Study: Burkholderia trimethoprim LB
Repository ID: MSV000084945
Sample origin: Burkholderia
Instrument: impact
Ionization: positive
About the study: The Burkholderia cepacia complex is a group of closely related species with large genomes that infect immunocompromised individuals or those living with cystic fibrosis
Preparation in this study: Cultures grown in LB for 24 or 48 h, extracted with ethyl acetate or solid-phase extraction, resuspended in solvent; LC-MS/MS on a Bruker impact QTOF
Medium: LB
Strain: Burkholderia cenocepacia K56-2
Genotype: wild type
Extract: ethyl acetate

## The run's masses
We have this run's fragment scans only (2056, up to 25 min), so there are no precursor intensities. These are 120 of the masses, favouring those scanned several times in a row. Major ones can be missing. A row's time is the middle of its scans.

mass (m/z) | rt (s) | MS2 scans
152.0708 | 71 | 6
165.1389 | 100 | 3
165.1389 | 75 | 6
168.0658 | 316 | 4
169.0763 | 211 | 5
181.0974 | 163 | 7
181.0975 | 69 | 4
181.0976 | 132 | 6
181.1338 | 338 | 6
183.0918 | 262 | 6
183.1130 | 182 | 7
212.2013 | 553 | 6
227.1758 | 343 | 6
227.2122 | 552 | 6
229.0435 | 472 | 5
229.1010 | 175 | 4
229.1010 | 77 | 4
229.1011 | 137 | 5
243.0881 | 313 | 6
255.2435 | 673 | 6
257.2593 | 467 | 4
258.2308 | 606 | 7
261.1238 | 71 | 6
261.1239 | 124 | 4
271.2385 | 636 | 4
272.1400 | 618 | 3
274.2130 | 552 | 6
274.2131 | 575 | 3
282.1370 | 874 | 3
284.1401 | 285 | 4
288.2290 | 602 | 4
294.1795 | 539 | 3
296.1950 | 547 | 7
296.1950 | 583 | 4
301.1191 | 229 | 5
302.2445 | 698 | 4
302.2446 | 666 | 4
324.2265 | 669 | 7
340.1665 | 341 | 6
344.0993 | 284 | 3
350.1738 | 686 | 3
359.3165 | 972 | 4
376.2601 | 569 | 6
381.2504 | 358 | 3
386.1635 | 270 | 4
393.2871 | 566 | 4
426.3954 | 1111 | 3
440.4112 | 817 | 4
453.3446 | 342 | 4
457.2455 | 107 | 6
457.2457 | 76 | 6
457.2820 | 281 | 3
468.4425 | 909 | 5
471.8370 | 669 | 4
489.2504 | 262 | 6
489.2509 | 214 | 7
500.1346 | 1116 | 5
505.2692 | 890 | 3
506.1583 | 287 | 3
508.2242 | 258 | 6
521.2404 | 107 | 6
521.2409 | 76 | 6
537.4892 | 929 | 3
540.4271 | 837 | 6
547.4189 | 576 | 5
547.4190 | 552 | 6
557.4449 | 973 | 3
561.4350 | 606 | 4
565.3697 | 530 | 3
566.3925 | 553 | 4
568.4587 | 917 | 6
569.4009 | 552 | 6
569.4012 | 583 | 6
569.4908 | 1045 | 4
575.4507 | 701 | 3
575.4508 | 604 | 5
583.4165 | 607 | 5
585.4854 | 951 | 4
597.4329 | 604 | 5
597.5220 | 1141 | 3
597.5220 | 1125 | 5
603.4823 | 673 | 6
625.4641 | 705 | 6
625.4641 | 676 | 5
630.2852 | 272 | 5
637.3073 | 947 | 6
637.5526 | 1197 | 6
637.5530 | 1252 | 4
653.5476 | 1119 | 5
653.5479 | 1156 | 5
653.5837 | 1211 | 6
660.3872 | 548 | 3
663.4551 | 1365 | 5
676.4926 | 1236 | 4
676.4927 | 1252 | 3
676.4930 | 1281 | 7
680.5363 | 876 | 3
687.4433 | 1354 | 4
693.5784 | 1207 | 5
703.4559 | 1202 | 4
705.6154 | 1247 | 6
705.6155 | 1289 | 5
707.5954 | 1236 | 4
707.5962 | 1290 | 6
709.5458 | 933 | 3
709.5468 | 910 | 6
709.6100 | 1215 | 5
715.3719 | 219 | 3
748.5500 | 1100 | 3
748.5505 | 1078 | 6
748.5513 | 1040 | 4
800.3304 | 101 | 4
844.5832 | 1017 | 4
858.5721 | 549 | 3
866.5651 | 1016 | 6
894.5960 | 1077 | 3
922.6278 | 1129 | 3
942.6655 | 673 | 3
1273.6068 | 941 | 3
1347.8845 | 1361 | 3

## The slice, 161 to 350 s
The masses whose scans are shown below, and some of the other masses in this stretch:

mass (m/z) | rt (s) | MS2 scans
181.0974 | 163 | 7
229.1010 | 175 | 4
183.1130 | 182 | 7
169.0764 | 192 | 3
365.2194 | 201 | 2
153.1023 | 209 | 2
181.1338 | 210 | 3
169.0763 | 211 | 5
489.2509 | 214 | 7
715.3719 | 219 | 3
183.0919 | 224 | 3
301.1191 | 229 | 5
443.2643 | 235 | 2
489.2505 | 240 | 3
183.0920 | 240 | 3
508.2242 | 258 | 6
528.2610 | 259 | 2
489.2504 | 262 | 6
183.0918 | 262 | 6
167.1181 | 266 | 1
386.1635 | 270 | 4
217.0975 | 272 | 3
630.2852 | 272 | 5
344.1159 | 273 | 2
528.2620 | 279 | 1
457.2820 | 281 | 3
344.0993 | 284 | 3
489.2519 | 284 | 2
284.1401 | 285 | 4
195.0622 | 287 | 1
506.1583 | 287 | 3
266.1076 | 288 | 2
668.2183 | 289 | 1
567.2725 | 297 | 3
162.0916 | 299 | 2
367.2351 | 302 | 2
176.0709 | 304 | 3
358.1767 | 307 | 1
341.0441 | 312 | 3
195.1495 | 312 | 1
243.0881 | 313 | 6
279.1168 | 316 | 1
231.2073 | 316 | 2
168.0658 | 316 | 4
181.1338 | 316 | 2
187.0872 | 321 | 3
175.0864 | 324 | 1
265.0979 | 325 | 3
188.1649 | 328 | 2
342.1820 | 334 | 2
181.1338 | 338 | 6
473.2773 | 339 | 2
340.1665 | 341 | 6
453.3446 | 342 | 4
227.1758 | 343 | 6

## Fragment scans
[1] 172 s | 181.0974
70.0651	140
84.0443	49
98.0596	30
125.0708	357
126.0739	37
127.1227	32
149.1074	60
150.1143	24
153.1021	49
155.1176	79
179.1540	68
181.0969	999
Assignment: The ion is C9H13N2O2+. May be an in-source fragment.

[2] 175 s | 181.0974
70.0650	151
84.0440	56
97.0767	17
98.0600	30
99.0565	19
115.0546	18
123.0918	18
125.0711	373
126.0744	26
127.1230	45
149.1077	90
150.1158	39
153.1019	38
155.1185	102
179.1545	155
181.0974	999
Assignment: The ion is C9H13N2O2+.

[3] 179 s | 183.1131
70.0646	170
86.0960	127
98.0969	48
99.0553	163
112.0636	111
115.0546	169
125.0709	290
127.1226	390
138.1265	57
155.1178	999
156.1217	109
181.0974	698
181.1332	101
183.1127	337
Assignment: Likely formula C9H14N2O2 ([M+H]+, ion C9H15N2O2+).

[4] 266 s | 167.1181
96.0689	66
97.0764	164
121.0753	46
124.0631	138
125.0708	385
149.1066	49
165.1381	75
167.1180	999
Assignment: Assigned product ions: 149.1066 C9H13N2+, 125.0708 C6H9N2O+, 121.0753 C7H9N2+, 97.0764 C5H9N2+. Likely formula C9H14N2O ([M+H]+, ion C9H15N2O+).
Possible structures for C9H14N2O [M+H]+ (probability):
- 3-Isobutyl-2-methoxypyrazine, COc1nccnc1CC(C)C: 42%
- 5-methyl-3-(2-methylpropyl)-1H-pyrazin-2-one, Cc1c[nH]c(=O)c(CC(C)C)n1: 8%
- 1-methyl-3-(2-methylpropyl)pyrazin-2-one, CC(C)Cc1nccn(C)c1=O: 5%
- Cc1cnc(CC(C)C)c(=O)[nH]1 (in silico): 3%
- Cc1ncc(CC(C)C)nc1O (in silico): 3%
- not listed: 39%

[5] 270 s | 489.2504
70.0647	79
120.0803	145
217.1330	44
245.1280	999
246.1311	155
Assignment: The ion is C28H33N4O4+. Likely class: Carboxylic acids and derivatives.

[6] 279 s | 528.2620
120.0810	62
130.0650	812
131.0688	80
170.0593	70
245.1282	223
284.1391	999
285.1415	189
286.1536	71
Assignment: Fragment formulas: 286.1536 C16H20N3O2+, 284.1391 C16H18N3O2+, 245.1282 C14H17N2O2+, 130.0650 C9H8N+. The ion is C30H34N5O4+.

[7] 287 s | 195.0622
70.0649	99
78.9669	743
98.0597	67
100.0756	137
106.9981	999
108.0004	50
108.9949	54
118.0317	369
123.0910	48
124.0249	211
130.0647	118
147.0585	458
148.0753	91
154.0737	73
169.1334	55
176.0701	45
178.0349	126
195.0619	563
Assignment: Fragment formulas: 147.0585 C5H11N2OS+, 124.0249 C3H10NS2+, 118.0317 C4H8NOS+, 106.9981 C3H7S2+, 100.0756 C5H10NO+, 78.9669 CH3S2+. Likely formula C6H14N2OS2 ([M+H]+, ion C6H15N2OS2+).

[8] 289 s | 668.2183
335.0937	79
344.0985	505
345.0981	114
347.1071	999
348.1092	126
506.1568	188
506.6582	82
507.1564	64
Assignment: No annotation.

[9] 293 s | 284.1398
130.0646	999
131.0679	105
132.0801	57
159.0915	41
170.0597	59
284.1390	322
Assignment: Diagnostic: 159.0915 tryptophan immonium, 130.0646 indolylmethyl (quinolinium). Putatively cyclo(L-Trp-L-Pro) (C16H17N3O2, [M+H]+): O=C1NC(Cc2c[nH]c3ccccc23)C(=O)N2CCCC12

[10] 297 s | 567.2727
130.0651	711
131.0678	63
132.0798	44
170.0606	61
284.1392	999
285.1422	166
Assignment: Fragments: 284.1392 C16H18N3O2+, 170.0606 C11H8NO+, 132.0798 C9H10N+, 130.0651 C9H8N+. The ion is C32H35N6O4+.

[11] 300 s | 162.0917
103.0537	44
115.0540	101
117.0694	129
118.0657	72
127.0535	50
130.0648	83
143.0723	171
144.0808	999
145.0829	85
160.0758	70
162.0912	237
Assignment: Peaks explained: 144.0808 C10H10N+, 117.0694 C9H9+, 115.0540 C9H7+. [M+H]+ of Indole-3-ethanol (C10H11NO); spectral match. OCCc1c[nH]c2ccccc12 Could also be Dereplicator Identification - Pediculine (CC1C=C(CO)c2ccncc21).

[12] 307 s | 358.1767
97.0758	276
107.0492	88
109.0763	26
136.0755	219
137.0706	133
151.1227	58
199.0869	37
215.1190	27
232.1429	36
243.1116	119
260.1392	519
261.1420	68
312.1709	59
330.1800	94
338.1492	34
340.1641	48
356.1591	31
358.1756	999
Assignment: Peaks explained: 260.1392 C14H18N3O2+, 136.0755 C8H10NO+, 97.0758 C5H9N2+. Likely formula C19H23N3O4 ([M+H]+, ion C19H24N3O4+).

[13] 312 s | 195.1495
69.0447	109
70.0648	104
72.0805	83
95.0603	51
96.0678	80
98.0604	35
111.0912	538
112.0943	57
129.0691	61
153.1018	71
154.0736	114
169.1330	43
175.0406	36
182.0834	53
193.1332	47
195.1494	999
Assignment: The ion is C11H19N2O+.

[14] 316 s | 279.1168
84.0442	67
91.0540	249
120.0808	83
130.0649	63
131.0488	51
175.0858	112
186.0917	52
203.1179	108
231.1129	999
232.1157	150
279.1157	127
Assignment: Fragments: 231.1129 C13H15N2O2+, 175.0858 C10H11N2O+, 91.0540 C7H7+. Likely formula C14H18N2O2S ([M+H]+, ion C14H19N2O2S+).
Possible structures for C14H18N2O2S [M+H]+ (probability):
- 3-benzyl-6-(2-methylsulfanylethyl)piperazine-2,5-dione, CSCCC1NC(=O)C(Cc2ccccc2)NC1=O (in silico): 21%
- not listed: 79%

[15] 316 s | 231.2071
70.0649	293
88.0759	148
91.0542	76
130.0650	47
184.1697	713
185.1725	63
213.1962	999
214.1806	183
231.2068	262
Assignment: Likely formula C12H26N2O2 ([M+H]+, ion C12H27N2O2+).

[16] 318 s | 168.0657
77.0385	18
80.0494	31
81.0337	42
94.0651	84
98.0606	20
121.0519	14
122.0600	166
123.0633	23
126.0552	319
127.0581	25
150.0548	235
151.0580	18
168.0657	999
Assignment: Likely formula C8H9NO3 ([M+H]+, ion C8H10NO3+).
Possible structures for C8H9NO3 [M+H]+ (probability):
- 2-acetyl-3-hydroxy-1-methylpyridin-4-one, CC(=O)c1c(O)c(=O)ccn1C: 6%
- Pyridoxal, Cc1ncc(CO)c(C=O)c1O: 5%
- not listed: 89%

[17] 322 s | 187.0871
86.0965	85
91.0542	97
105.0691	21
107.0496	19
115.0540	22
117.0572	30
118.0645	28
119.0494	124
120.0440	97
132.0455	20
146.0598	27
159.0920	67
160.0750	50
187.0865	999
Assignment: Likely formula C11H10N2O ([M+H]+, ion C11H11N2O+).
Possible structures for C11H10N2O [M+H]+ (probability):
- 4-(2-methylpyrimidin-4-yl)phenol, Cc1nccc(-c2ccc(O)cc2)n1: 6%
- 2-(6-methylpyrimidin-4-yl)phenol, Cc1cc(-c2ccccc2O)ncn1: 5%
- Cc1cnc(-c2ccc(O)cc2)cn1 (in silico): 3%
- not listed: 86%

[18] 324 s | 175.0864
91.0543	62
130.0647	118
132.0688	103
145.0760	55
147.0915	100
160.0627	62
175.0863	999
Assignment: Likely formula C10H10N2O ([M+H]+, ion C10H11N2O+).

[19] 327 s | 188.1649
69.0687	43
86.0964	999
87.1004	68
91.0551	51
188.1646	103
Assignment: Likely formula C10H21NO2 ([M+H]+, ion C10H22NO2+).

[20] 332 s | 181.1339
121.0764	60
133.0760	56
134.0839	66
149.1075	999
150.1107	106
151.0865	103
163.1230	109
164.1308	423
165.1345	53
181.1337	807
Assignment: Likely formula C10H16N2O ([M+H]+, ion C10H17N2O+).
Possible structures for C10H16N2O [M+H]+ (probability):
- 1-oxido-2,5-di(propan-2-yl)pyrazin-1-ium, CC(C)c1c[n+]([O-])c(C(C)C)cn1: 36%
- not listed: 64%

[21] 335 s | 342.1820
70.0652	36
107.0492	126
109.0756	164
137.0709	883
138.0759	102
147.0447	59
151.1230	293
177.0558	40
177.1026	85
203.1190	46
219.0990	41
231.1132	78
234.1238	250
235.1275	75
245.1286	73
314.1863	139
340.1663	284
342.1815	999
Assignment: Tentative formulas, best first: C19H24N3O3+ 0.66. The first would be C19H23N3O3 as [M+H]+. Under C19H24N3O3+: assigned product ions: 151.1230 C9H15N2+, 137.0709 C7H9N2O+. Mass differences fit CO to 314.1863.

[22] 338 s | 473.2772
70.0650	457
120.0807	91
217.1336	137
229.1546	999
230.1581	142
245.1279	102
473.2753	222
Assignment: Fragment formulas: 245.1279 C14H17N2O2+, 229.1546 C11H21N2O3+, 217.1336 C13H17N2O+, 70.0650 C4H8N+. The ion is C25H37N4O5+.

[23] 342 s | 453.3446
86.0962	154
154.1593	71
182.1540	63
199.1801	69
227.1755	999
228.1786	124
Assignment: Fragments: 227.1755 C12H23N2O2+, 199.1801 C11H23N2O+, 154.1593 C10H20N+, 86.0962 C5H12N+. The ion is C24H45N4O4+. Likely class: Carboxylic acids and derivatives.

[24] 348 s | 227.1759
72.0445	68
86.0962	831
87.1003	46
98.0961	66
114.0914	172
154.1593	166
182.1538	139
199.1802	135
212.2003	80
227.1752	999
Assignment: The ion is C12H23N2O2+.

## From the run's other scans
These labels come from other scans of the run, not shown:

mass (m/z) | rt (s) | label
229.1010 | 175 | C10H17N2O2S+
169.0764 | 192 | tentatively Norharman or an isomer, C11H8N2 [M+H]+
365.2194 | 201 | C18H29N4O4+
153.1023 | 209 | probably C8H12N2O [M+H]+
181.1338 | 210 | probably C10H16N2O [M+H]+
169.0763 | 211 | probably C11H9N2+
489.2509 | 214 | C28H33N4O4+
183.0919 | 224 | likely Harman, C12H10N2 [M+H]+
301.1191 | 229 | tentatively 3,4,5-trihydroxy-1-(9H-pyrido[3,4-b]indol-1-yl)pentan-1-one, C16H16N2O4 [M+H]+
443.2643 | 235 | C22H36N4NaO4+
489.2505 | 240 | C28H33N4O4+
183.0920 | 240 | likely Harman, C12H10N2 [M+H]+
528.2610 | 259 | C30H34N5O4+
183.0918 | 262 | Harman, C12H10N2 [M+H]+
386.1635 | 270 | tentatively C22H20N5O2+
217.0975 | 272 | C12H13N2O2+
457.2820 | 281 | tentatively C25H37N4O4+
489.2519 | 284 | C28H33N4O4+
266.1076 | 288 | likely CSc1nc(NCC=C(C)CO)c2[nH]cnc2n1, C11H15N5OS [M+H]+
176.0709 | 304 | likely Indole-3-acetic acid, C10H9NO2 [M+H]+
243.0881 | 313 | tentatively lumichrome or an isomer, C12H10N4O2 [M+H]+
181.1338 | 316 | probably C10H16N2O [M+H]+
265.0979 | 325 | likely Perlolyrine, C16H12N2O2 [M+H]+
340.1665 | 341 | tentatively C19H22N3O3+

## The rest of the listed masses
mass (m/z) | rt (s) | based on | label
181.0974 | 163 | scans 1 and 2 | C9H13N2O2+
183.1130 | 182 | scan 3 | probably C9H14N2O2 [M+H]+
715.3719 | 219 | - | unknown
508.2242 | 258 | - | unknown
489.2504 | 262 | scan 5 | C28H33N4O4+
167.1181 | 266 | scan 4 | probably C9H14N2O [M+H]+
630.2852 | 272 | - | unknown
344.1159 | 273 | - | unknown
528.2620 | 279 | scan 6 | C30H34N5O4+
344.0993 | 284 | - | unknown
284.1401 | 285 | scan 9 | putatively cyclo(L-Trp-L-Pro), C16H17N3O2 [M+H]+
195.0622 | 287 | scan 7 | probably C6H14N2OS2 [M+H]+
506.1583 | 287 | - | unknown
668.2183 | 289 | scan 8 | unknown
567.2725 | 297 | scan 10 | C32H35N6O4+
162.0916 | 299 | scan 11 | putatively Indole-3-ethanol or an isomer, C10H11NO [M+H]+
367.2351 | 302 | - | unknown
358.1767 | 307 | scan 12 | probably C19H23N3O4 [M+H]+
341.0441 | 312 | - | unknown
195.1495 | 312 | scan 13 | C11H19N2O+
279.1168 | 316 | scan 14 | probably C14H18N2O2S [M+H]+
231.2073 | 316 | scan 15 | probably C12H26N2O2 [M+H]+
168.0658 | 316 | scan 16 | probably C8H9NO3 [M+H]+
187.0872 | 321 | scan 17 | probably C11H10N2O [M+H]+
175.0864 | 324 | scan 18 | probably C10H10N2O [M+H]+
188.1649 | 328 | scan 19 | probably C10H21NO2 [M+H]+
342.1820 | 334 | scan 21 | unknown
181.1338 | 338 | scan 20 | probably C10H16N2O [M+H]+
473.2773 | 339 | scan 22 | C25H37N4O5+
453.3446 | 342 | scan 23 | C24H45N4O4+
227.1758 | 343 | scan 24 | C12H23N2O2+